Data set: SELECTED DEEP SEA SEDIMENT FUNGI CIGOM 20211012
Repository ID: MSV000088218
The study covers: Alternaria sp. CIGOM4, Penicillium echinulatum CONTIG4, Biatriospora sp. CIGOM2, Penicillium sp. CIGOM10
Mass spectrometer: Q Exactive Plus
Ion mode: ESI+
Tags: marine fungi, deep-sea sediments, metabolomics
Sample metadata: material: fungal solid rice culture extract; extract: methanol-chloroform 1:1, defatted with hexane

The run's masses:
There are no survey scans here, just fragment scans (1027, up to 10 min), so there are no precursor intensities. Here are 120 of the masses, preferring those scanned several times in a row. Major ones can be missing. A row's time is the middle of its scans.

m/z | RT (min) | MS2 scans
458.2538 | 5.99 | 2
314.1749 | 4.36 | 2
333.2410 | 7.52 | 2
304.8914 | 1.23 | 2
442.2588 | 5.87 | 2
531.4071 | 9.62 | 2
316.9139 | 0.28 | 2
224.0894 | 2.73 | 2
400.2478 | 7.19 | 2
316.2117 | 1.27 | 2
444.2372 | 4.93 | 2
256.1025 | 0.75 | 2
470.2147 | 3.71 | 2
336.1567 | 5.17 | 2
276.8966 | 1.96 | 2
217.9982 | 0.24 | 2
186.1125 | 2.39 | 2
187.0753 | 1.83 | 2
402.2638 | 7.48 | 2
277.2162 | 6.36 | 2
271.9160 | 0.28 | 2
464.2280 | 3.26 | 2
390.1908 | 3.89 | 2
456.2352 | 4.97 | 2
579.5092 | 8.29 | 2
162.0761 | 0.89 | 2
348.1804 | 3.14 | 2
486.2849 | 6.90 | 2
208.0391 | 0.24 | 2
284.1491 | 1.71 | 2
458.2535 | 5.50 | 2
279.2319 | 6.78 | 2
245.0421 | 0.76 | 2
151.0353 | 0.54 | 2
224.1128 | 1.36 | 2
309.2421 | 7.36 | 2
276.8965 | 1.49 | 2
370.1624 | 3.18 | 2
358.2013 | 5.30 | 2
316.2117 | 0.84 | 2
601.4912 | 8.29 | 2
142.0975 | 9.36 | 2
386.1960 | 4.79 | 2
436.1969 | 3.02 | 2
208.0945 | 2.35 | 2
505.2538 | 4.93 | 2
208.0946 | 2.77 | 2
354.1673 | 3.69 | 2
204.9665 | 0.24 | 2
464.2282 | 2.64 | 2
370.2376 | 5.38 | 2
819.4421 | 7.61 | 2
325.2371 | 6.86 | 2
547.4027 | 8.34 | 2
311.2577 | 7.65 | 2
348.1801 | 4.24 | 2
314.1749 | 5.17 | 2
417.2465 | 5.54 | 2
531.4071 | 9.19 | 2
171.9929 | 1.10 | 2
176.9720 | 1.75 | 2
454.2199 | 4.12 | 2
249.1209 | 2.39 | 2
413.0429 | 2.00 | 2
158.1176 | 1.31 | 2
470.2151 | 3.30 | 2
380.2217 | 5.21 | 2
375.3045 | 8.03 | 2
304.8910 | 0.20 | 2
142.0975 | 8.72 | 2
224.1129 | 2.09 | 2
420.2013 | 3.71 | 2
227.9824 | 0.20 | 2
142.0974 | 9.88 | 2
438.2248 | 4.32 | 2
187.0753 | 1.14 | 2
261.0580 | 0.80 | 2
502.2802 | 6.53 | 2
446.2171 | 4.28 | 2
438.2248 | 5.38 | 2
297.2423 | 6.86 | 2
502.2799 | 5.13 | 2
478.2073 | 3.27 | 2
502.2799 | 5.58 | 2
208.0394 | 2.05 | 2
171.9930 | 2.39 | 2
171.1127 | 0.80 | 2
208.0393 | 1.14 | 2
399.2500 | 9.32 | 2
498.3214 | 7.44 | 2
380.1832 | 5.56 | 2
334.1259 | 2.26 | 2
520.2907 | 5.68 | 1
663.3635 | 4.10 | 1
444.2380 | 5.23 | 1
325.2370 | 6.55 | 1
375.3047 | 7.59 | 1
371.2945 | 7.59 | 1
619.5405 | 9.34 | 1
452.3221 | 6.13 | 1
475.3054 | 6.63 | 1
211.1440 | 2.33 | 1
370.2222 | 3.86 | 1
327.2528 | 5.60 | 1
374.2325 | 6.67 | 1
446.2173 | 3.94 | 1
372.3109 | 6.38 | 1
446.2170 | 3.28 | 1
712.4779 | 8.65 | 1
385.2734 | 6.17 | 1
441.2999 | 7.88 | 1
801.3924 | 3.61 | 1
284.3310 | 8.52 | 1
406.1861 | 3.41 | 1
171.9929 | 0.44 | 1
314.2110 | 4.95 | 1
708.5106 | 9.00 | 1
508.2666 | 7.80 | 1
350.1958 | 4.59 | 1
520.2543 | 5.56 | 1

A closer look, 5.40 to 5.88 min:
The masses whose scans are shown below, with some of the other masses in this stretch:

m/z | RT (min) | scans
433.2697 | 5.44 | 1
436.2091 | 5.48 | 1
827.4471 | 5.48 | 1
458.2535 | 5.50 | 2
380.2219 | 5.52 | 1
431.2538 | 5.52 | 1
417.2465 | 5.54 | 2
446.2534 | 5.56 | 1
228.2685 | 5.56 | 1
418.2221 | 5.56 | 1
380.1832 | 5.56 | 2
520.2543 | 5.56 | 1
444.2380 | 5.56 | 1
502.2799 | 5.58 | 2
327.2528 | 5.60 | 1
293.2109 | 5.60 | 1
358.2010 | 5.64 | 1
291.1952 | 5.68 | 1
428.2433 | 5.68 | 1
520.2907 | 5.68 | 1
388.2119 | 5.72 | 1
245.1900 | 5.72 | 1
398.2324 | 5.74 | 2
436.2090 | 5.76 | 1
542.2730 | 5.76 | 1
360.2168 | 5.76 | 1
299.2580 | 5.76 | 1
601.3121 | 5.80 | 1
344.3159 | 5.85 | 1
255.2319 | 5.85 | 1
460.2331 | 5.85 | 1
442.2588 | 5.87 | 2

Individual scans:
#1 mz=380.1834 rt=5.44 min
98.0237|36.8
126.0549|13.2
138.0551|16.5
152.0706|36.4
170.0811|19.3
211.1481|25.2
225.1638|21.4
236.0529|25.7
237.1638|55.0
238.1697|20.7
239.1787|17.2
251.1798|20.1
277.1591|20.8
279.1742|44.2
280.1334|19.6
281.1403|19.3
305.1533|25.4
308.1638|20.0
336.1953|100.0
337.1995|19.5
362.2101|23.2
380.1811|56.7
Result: C21H27NNaO4+; most likely C21H27NO4 as [M+Na]+. No structure assigned. Another ion of the same compound would help confirm this.
Assigned peaks: 380.1811 C21H27NNaO4+ (precursor); 308.1638 C20H22NO2+; 305.1533 C21H21O2+; 281.1403 C18H19NO2+•; 280.1334 C18H18NO2+; 279.1742 C20H23O+; 277.1591 C20H21O+; 251.1798 C19H23+; 239.1787 C18H23+; 237.1638 C18H21+; 225.1638 C17H21+; 211.1481 C16H19+; 170.0811 C8H12NO3+; 152.0706 C8H10NO2+; 138.0551 C7H8NO2+; 126.0549 C6H8NO2+; 98.0237 C4H4NO2+

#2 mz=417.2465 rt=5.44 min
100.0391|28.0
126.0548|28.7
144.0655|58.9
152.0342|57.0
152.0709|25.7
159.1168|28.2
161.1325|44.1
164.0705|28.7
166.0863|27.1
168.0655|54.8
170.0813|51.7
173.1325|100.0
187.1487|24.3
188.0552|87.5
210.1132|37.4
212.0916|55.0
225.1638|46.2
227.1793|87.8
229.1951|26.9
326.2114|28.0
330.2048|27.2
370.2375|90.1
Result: Fragments with one fitting formula: 170.0813 C8H12NO3+, 168.0655 C8H10NO3+, 152.0709 C8H10NO2+, 144.0655 C6H10NO3+, 126.0548 C6H8NO2+, 100.0391 C4H6NO2+. No formula scored well. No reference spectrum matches.

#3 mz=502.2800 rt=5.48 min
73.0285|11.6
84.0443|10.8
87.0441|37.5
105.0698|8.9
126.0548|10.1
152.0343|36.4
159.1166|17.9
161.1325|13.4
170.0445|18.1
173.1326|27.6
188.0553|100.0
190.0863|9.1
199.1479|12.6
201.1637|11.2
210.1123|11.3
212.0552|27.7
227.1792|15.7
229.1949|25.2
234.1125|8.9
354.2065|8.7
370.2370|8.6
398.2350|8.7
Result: C28H40NO7+; most likely C28H39NO7 as [M+H]+. No structure assigned.
Assigned peaks: 370.2370 C23H32NO3+; 354.2065 C22H28NO3+; 234.1125 C13H16NO3+; 229.1949 C17H25+; 227.1792 C17H23+; 212.0552 C9H10NO5+; 210.1123 C11H16NO3+; 201.1637 C15H21+; 199.1479 C15H19+; 190.0863 C11H12NO2+; 188.0553 C7H10NO5+; 170.0445 C7H8NO4+; 152.0343 C7H6NO3+; 126.0548 C6H8NO2+; 105.0698 C8H9+; 87.0441 C4H7O2+; 84.0443 C4H6NO+; 73.0285 C3H5O2+

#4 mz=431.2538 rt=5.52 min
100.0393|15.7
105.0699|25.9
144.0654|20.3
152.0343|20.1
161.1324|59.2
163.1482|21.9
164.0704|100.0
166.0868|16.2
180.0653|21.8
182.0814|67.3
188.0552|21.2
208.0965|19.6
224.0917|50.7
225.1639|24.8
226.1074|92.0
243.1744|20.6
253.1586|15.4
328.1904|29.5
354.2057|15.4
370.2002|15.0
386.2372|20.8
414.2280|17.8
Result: Composition C24H35N2O5+; not identified further.
Assigned peaks: 414.2280 C24H32NO5+ (NH3 lost); 370.2002 C22H28NO4+ (C2H7NO lost); 354.2057 C22H28NO3+ (C2H7NO2 lost); 328.1904 C20H26NO3+; 253.1586 C18H21O+; 243.1744 C17H23O+; 226.1074 C11H16NO4+; 225.1639 C17H21+; 224.0917 C11H14NO4+; 208.0965 C11H14NO3+; 188.0552 C7H10NO5+; 182.0814 C9H12NO3+; 180.0653 C9H10NO3+; 166.0868 C9H12NO2+; 164.0704 C9H10NO2+; 163.1482 C12H19+; 152.0343 C7H6NO3+; 144.0654 C6H10NO3+; 105.0699 C8H9+; 100.0393 C4H6NO2+

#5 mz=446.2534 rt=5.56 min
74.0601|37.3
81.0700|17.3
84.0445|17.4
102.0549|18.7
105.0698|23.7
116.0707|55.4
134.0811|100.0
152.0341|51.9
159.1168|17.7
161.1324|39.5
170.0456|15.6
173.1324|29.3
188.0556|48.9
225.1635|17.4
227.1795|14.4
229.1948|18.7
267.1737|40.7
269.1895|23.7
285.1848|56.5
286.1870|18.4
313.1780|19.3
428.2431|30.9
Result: C25H36NO6+; most likely C25H35NO6 as [M+H]+. No structure assigned.
Assigned peaks: 428.2431 C25H34NO5+ (H2O lost); 285.1848 C19H25O2+; 269.1895 C19H25O+; 267.1737 C19H23O+; 229.1948 C17H25+; 227.1795 C17H23+; 225.1635 C17H21+; 188.0556 C7H10NO5+; 170.0456 C7H8NO4+; 152.0341 C7H6NO3+; 134.0811 C5H12NO3+; 116.0707 C5H10NO2+; 105.0698 C8H9+; 102.0549 C4H8NO2+; 84.0445 C4H6NO+; 81.0700 C6H9+; 74.0601 C3H8NO+

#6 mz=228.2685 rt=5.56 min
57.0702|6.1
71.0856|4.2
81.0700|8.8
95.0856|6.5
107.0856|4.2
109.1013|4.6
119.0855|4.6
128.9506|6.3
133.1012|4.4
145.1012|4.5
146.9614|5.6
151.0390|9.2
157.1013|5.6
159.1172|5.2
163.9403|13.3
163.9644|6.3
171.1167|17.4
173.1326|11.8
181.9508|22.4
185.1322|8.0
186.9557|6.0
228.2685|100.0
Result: Tentative composition C15H34N+.

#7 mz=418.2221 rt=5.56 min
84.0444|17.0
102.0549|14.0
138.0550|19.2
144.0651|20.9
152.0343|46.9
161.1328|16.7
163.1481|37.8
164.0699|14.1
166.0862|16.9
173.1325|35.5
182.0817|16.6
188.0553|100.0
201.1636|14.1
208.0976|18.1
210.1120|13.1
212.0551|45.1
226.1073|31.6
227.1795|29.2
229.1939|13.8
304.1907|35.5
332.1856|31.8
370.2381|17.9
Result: Composition C23H32NO6+; not identified further.
Assigned peaks: 332.1856 C19H26NO4+ (C4H6O2 lost); 304.1907 C18H26NO3+; 227.1795 C17H23+; 226.1073 C11H16NO4+; 212.0551 C9H10NO5+; 210.1120 C11H16NO3+; 208.0976 C11H14NO3+; 201.1636 C15H21+; 188.0553 C7H10NO5+; 182.0817 C9H12NO3+; 166.0862 C9H12NO2+; 164.0699 C9H10NO2+; 163.1481 C12H19+; 152.0343 C7H6NO3+; 144.0651 C6H10NO3+; 138.0550 C7H8NO2+; 102.0549 C4H8NO2+; 84.0444 C4H6NO+

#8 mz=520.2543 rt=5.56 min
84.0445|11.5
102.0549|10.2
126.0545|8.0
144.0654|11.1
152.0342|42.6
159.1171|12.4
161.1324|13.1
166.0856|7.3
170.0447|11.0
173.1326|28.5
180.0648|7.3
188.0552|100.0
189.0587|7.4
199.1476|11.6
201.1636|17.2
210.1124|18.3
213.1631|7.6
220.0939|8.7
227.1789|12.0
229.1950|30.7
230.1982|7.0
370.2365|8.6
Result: Tentative formulas, best first: C27H38NO9+, score 0.82. Under C27H38NO9+: assigned ions: 370.2365 C23H32NO3+, 229.1950 C17H25+, 227.1789 C17H23+, 213.1631 C16H21+, 210.1124 C11H16NO3+, 201.1636 C15H21+, 199.1476 C15H19+, 188.0552 C7H10NO5+, 180.0648 C9H10NO3+, 170.0447 C7H8NO4+, 166.0856 C9H12NO2+, 152.0342 C7H6NO3+. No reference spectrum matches.

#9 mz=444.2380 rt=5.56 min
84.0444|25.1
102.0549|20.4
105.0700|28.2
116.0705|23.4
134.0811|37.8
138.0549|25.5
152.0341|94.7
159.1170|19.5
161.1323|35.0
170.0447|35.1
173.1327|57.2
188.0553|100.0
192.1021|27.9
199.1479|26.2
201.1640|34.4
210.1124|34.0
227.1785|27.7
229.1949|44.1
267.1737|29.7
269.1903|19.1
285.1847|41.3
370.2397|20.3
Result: C25H34NO6+; most likely C25H33NO6 as [M+H]+. No structure assigned.
Assigned peaks: 285.1847 C19H25O2+; 269.1903 C19H25O+; 267.1737 C19H23O+; 229.1949 C17H25+; 210.1124 C11H16NO3+; 201.1640 C15H21+; 199.1479 C15H19+; 192.1021 C11H14NO2+; 188.0553 C7H10NO5+; 170.0447 C7H8NO4+; 152.0341 C7H6NO3+; 138.0549 C7H8NO2+; 134.0811 C5H12NO3+; 116.0705 C5H10NO2+; 105.0700 C8H9+; 102.0549 C4H8NO2+; 84.0444 C4H6NO+

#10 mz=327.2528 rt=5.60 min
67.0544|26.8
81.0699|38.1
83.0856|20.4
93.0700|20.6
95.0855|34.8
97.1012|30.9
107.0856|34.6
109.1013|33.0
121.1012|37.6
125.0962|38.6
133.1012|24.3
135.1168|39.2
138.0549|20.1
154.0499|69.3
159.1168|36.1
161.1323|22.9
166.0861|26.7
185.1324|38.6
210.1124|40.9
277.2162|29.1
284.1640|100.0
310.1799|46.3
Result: Composition C19H35O4+; not identified further.
Assigned peaks: 277.2162 C18H29O2+; 135.1168 C10H15+; 133.1012 C10H13+; 125.0962 C8H13O+; 121.1012 C9H13+; 109.1013 C8H13+; 107.0856 C8H11+; 97.1012 C7H13+; 95.0855 C7H11+; 93.0700 C7H9+; 83.0856 C6H11+; 81.0699 C6H9+; 67.0544 C5H7+

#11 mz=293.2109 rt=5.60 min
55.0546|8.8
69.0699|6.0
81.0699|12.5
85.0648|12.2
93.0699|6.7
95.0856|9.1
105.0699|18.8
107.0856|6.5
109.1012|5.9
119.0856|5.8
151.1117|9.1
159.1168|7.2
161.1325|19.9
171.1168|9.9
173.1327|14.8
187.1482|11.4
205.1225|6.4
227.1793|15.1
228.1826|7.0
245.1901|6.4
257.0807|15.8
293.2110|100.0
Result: Composition C18H29O3+; not identified further.
Assigned peaks: 293.2110 C18H29O3+ (precursor); 245.1901 C17H25O+ (CH4O2 lost); 227.1793 C17H23+; 205.1225 C13H17O2+ (C5H12O lost); 187.1482 C14H19+; 151.1117 C10H15O+; 119.0856 C9H11+; 109.1012 C8H13+; 107.0856 C8H11+; 105.0699 C8H9+; 95.0856 C7H11+; 93.0699 C7H9+; 85.0648 C5H9O+; 81.0699 C6H9+; 69.0699 C5H9+; 55.0546 C4H7+

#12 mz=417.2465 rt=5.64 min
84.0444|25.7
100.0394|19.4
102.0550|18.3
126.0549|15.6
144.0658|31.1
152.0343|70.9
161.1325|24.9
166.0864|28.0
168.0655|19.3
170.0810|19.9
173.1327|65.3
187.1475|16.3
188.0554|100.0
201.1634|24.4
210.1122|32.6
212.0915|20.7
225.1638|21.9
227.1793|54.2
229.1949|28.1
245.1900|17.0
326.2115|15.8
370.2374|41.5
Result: Tentative composition C24H34NO5+. The selected precursor is its M+1 isotope peak.

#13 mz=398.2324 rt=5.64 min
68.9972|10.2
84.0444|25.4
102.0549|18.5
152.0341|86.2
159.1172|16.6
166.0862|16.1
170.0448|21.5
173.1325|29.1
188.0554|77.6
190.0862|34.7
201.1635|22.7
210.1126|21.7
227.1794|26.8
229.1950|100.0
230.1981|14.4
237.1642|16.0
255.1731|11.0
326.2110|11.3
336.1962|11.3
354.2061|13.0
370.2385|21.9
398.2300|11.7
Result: C24H32NO4+; most likely C24H31NO4 as [M+H]+. No structure assigned. Class: Pyrrolines.
Assigned peaks: 398.2300 C24H32NO4+ (precursor); 370.2385 C23H32NO3+ (CO lost); 354.2061 C22H28NO3+ (C2H4O lost); 336.1962 C22H26NO2+ (C2H6O2 lost); 326.2110 C21H28NO2+ (C3H4O2 lost); 237.1642 C18H21+; 229.1950 C17H25+; 227.1794 C17H23+; 210.1126 C11H16NO3+; 201.1635 C15H21+; 190.0862 C11H12NO2+; 170.0448 C7H8NO4+; 166.0862 C9H12NO2+; 152.0341 C7H6NO3+; 102.0549 C4H8NO2+; 84.0444 C4H6NO+; 68.9972 C3HO2+
Structure candidates for C24H31NO4 [M+H]+, most likely first: Altercrasin E, CC=CC1C=C2C=CC3CC(C)CCC3C2(C)C(=O)C12C(=O)NC(C(C)O)C2=O: 15%; CC=CC=CC1C=CC2CC(C)C=CC2C1(C)C(O)=C1C(=O)NC(C(C)O)C1=O (in silico): 10%; not listed: 75%

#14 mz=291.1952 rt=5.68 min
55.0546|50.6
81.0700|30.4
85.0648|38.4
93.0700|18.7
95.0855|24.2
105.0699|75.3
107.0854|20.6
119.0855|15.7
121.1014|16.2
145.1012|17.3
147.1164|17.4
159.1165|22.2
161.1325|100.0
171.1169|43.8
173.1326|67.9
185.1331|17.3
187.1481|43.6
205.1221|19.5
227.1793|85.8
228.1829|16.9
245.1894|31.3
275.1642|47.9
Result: Level 3: related to the [M+H-H2O]+ ion of 12,15-dihydroxy-7-methyl-8-oxabicyclo[11.3.0]hexadeca-2,10-dien-9-one, CC1CCCC=CC2CC(O)CC2C(O)C=CC(=O)O1, with +C2H4 (+28.0313 Da). That gives C18H27O3+. The link is tentative.
Assigned peaks: 245.1894 C17H25O+ (CH2O2 lost); 227.1793 C17H23+ (CH2O2 + H2O lost); 187.1481 C14H19+; 185.1331 C14H17+; 171.1169 C13H15+; 147.1164 C11H15+; 145.1012 C11H13+; 121.1014 C9H13+; 119.0855 C9H11+; 107.0854 C8H11+; 105.0699 C8H9+; 95.0855 C7H11+; 93.0700 C7H9+; 81.0700 C6H9+; 55.0546 C4H7+

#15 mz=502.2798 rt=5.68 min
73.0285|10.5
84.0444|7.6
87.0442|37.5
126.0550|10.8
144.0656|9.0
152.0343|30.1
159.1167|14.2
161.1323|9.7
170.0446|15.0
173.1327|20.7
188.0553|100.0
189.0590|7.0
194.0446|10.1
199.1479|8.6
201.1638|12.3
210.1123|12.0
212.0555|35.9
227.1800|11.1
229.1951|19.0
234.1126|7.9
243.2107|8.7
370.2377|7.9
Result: C28H40NO7+; most likely C28H39NO7 as [M+H]+. No structure assigned.
Assigned peaks: 370.2377 C23H32NO3+; 243.2107 C18H27+; 234.1126 C13H16NO3+; 229.1951 C17H25+; 227.1800 C17H23+; 212.0555 C9H10NO5+; 210.1123 C11H16NO3+; 201.1638 C15H21+; 199.1479 C15H19+; 194.0446 C9H8NO4+; 188.0553 C7H10NO5+; 170.0446 C7H8NO4+; 152.0343 C7H6NO3+; 144.0656 C6H10NO3+; 126.0550 C6H8NO2+; 87.0442 C4H7O2+; 84.0444 C4H6NO+; 73.0285 C3H5O2+

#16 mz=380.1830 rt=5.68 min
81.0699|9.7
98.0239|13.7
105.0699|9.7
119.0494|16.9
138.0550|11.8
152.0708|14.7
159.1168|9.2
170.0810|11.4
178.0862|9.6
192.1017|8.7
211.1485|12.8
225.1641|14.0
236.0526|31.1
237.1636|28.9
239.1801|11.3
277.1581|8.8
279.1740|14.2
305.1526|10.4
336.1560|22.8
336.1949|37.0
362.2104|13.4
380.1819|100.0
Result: C21H27NNaO4+; most likely C21H27NO4 as [M+Na]+. No structure assigned. Another ion of the same compound would help confirm this.
Assigned peaks: 380.1819 C21H27NNaO4+ (precursor); 336.1560 C19H23NNaO3+ (C2H4O lost); 305.1526 C21H21O2+; 279.1740 C20H23O+; 277.1581 C20H21O+; 239.1801 C18H23+; 237.1636 C18H21+; 225.1641 C17H21+; 211.1485 C16H19+; 192.1017 C11H14NO2+; 178.0862 C10H12NO2+; 170.0810 C8H12NO3+; 152.0708 C8H10NO2+; 138.0550 C7H8NO2+; 119.0494 C8H7O+; 105.0699 C8H9+; 98.0239 C4H4NO2+; 81.0699 C6H9+

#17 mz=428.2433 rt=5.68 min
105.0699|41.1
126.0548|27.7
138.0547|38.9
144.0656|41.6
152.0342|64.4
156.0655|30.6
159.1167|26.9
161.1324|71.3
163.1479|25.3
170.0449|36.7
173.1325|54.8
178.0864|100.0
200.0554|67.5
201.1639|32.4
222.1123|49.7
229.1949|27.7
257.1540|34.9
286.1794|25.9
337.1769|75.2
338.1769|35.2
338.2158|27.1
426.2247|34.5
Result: C25H34NO5+; most likely C25H33NO5 as [M+H]+. No structure assigned.
Assigned peaks: 286.1794 C18H24NO2+; 257.1540 C17H21O2+; 229.1949 C17H25+; 222.1123 C12H16NO3+; 201.1639 C15H21+; 200.0554 C8H10NO5+; 178.0864 C10H12NO2+; 170.0449 C7H8NO4+; 163.1479 C12H19+; 156.0655 C7H10NO3+; 152.0342 C7H6NO3+; 144.0656 C6H10NO3+; 138.0547 C7H8NO2+; 126.0548 C6H8NO2+; 105.0699 C8H9+

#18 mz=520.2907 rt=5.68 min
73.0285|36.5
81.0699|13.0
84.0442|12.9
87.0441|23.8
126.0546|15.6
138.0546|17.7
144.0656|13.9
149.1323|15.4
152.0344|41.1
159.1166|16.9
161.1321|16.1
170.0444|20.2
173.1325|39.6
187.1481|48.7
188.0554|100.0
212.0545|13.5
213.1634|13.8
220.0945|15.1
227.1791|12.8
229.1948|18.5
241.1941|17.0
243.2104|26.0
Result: Tentative composition C28H42NO8+.
Assigned peaks: 243.2104 C18H27+; 229.1948 C17H25+; 227.1791 C17H23+; 213.1634 C16H21+; 212.0545 C9H10NO5+; 188.0554 C7H10NO5+; 187.1481 C14H19+; 170.0444 C7H8NO4+; 152.0344 C7H6NO3+; 149.1323 C11H17+; 87.0441 C4H7O2+; 81.0699 C6H9+; 73.0285 C3H5O2+

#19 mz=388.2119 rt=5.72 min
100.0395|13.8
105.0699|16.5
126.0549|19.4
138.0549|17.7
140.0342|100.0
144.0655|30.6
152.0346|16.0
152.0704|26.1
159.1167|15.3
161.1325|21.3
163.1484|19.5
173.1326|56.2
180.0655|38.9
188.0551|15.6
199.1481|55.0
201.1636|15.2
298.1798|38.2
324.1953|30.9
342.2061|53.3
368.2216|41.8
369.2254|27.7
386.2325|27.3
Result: C22H30NO5+; most likely C22H29NO5 as [M+H]+. No structure assigned.
Assigned peaks: 342.2061 C21H28NO3+ (CH2O2 lost); 324.1953 C21H26NO2+ (CH2O2 + H2O lost); 298.1798 C19H24NO2+ (C3H6O3 lost); 201.1636 C15H21+; 199.1481 C15H19+; 188.0551 C7H10NO5+; 180.0655 C9H10NO3+; 163.1484 C12H19+; 152.0704 C8H10NO2+; 152.0346 C7H6NO3+; 144.0655 C6H10NO3+; 140.0342 C6H6NO3+; 138.0549 C7H8NO2+; 126.0549 C6H8NO2+; 105.0699 C8H9+; 100.0395 C4H6NO2+

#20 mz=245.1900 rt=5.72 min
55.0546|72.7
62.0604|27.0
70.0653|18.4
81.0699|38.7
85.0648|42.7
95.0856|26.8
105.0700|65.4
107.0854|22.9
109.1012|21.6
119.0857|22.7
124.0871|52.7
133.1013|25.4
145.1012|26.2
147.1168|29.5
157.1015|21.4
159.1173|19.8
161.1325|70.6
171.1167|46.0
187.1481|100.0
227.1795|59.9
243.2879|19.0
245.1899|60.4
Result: Neutral losses: H2O to 227.1795. Fragments with one fitting formula: 171.1167 C13H15+, 157.1015 C12H13+, 147.1168 C11H15+, 145.1012 C11H13+, 133.1013 C10H13+, 119.0857 C9H11+, 109.1012 C8H13+, 107.0854 C8H11+, 105.0700 C8H9+, 95.0856 C7H11+, 85.0648 C5H9O+, 81.0699 C6H9+, 55.0546 C4H7+. No formula scored well. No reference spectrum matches.

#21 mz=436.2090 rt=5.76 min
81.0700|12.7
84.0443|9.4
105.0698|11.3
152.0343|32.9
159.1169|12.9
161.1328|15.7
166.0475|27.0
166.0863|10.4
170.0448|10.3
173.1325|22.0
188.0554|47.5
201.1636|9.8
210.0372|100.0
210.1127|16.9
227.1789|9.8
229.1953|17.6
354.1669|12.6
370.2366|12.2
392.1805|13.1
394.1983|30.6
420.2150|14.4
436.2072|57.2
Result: Tentative composition C24H29F3NO3+. A better scan would help confirm this.
Assigned peaks: 436.2072 C24H29F3NO3+ (precursor); 394.1983 C22H27F3NO2+ (C2H2O lost); 227.1789 C17H23+; 210.1127 C11H16NO3+; 210.0372 C7H7F3NO3+; 201.1636 C15H21+; 166.0863 C9H12NO2+; 166.0475 C6H7F3NO+; 152.0343 C7H6NO3+; 105.0698 C8H9+; 84.0443 C4H6NO+; 81.0700 C6H9+
Structure candidates for C24H28F3NO3 [M+H]+, most likely first: CC1CCC2C(C)(C)C(=O)CCC23Oc2c(cc(C(F)(F)F)c4c2CNC4=O)CC13C: 24%; not listed: 76%

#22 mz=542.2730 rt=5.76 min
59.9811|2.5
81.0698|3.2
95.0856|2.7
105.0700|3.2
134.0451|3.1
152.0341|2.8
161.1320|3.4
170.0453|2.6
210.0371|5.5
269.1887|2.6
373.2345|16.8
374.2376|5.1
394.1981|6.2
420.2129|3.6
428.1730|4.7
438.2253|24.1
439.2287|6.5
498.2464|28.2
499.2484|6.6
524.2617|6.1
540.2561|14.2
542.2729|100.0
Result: Neutral losses: H2O to 524.2617. Fragments with one fitting formula: 105.0700 C8H9+, 95.0856 C7H11+, 81.0698 C6H9+. No formula scored well. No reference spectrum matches.

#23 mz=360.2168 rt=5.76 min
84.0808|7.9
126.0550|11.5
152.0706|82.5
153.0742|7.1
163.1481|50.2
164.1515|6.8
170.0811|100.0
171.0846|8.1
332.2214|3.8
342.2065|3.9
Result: Composition C21H30NO4+; not identified further.
Assigned peaks: 170.0811 C8H12NO3+; 163.1481 C12H19+; 152.0706 C8H10NO2+; 126.0550 C6H8NO2+; 84.0808 C5H10N+

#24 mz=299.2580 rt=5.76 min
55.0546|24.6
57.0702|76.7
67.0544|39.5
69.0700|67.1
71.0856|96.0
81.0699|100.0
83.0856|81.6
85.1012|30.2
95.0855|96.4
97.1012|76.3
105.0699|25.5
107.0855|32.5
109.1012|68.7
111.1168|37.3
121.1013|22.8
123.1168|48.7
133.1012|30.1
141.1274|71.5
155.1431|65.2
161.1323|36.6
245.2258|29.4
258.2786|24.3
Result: Composition C18H35O3+; not identified further. Class: Fatty Acyls.
Assigned peaks: 245.2258 C18H29+ (3 H2O lost); 155.1431 C10H19O+; 141.1274 C9H17O+; 133.1012 C10H13+; 123.1168 C9H15+; 121.1013 C9H13+; 111.1168 C8H15+; 109.1012 C8H13+; 107.0855 C8H11+; 105.0699 C8H9+; 97.1012 C7H13+; 95.0855 C7H11+; 85.1012 C6H13+; 83.0856 C6H11+; 81.0699 C6H9+; 71.0856 C5H11+; 69.0700 C5H9+; 67.0544 C5H7+; 57.0702 C4H9+; 55.0546 C4H7+

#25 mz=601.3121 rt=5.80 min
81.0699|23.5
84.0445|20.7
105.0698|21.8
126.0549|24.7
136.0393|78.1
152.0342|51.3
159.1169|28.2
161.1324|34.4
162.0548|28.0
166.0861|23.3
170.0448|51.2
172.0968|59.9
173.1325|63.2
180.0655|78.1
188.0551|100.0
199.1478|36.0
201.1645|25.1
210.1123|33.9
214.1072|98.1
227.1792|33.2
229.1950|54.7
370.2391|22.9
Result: Fragments with one fitting formula: 172.0968 C8H14NO3+, 170.0448 C7H8NO4+, 126.0549 C6H8NO2+, 105.0698 C8H9+, 84.0445 C4H6NO+, 81.0699 C6H9+. Tentative formulas, best first: C32H45N2O9+, score 0.29. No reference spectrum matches.

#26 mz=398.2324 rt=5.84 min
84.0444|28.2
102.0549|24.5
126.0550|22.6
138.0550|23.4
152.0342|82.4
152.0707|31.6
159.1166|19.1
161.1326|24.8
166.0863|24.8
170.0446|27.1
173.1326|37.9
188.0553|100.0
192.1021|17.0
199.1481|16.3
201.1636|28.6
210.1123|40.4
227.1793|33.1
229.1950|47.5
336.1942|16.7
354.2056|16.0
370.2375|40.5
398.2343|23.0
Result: C24H32NO4+; most likely C24H31NO4 as [M+H]+. No structure assigned. Class: Pyrrolines.
Assigned peaks: 398.2343 C24H32NO4+ (precursor); 370.2375 C23H32NO3+ (CO lost); 354.2056 C22H28NO3+ (C2H4O lost); 229.1950 C17H25+; 227.1793 C17H23+; 210.1123 C11H16NO3+; 201.1636 C15H21+; 199.1481 C15H19+; 192.1021 C11H14NO2+; 170.0446 C7H8NO4+; 166.0863 C9H12NO2+; 152.0707 C8H10NO2+; 152.0342 C7H6NO3+; 138.0550 C7H8NO2+; 126.0550 C6H8NO2+; 102.0549 C4H8NO2+; 84.0444 C4H6NO+
Structure candidates for C24H31NO4 [M+H]+, most likely first: Altercrasin E, CC=CC1C=C2C=CC3CC(C)CCC3C2(C)C(=O)C12C(=O)NC(C(C)O)C2=O: 15%; CC=CC=CC1C=CC2CC(C)C=CC2C1(C)C(O)=C1C(=O)NC(C(C)O)C1=O (in silico): 10%; not listed: 75%

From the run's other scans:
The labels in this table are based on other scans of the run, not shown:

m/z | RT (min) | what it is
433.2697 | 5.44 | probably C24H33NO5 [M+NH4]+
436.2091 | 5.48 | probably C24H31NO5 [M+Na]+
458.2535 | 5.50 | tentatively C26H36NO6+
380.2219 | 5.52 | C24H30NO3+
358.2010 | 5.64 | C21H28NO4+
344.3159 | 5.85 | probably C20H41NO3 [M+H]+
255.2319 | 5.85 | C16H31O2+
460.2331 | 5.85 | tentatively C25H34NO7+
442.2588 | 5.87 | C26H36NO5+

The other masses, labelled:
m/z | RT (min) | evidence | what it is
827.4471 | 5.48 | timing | probably [2M+H]+ of the molecule that gives 436.2091 (C24H31NO5)
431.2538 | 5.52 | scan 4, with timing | probably [M+NH4]+ of the molecule that gives 436.2091 (C24H31NO5)
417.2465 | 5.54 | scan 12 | perhaps an isotope peak of C24H34NO5+
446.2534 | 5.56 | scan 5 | probably C25H35NO6 [M+H]+
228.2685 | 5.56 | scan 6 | tentatively C15H34N+
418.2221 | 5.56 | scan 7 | C23H32NO6+
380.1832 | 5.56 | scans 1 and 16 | probably C21H27NO4 [M+Na]+
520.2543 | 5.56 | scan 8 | unlabelled
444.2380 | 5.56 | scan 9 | probably C25H33NO6 [M+H]+
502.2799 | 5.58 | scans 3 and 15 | probably C28H39NO7 [M+H]+
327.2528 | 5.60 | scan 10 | C19H35O4+
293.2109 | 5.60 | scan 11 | C18H29O3+
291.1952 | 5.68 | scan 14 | C18H27O3+
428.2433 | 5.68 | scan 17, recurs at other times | probably C25H33NO5 [M+H]+ (perhaps background, or a peak's tail)
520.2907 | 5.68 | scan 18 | tentatively C28H42NO8+
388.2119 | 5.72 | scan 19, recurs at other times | probably C22H29NO5 [M+H]+ (perhaps background, or a peak's tail)
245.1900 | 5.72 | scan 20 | unlabelled
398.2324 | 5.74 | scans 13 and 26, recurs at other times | probably C24H31NO4 [M+H]+ (perhaps background, or a peak's tail)
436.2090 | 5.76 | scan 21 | tentatively C24H29F3NO3+
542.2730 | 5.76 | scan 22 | unlabelled
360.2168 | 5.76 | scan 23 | C21H30NO4+
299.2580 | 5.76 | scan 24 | C18H35O3+
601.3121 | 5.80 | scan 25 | unlabelled

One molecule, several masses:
- At 5.48 min, 3 masses probably come from one molecule, C24H31NO5: 436.2091 [M+Na]+, 431.2538 [M+NH4]+ and 827.4471 [2M+H]+.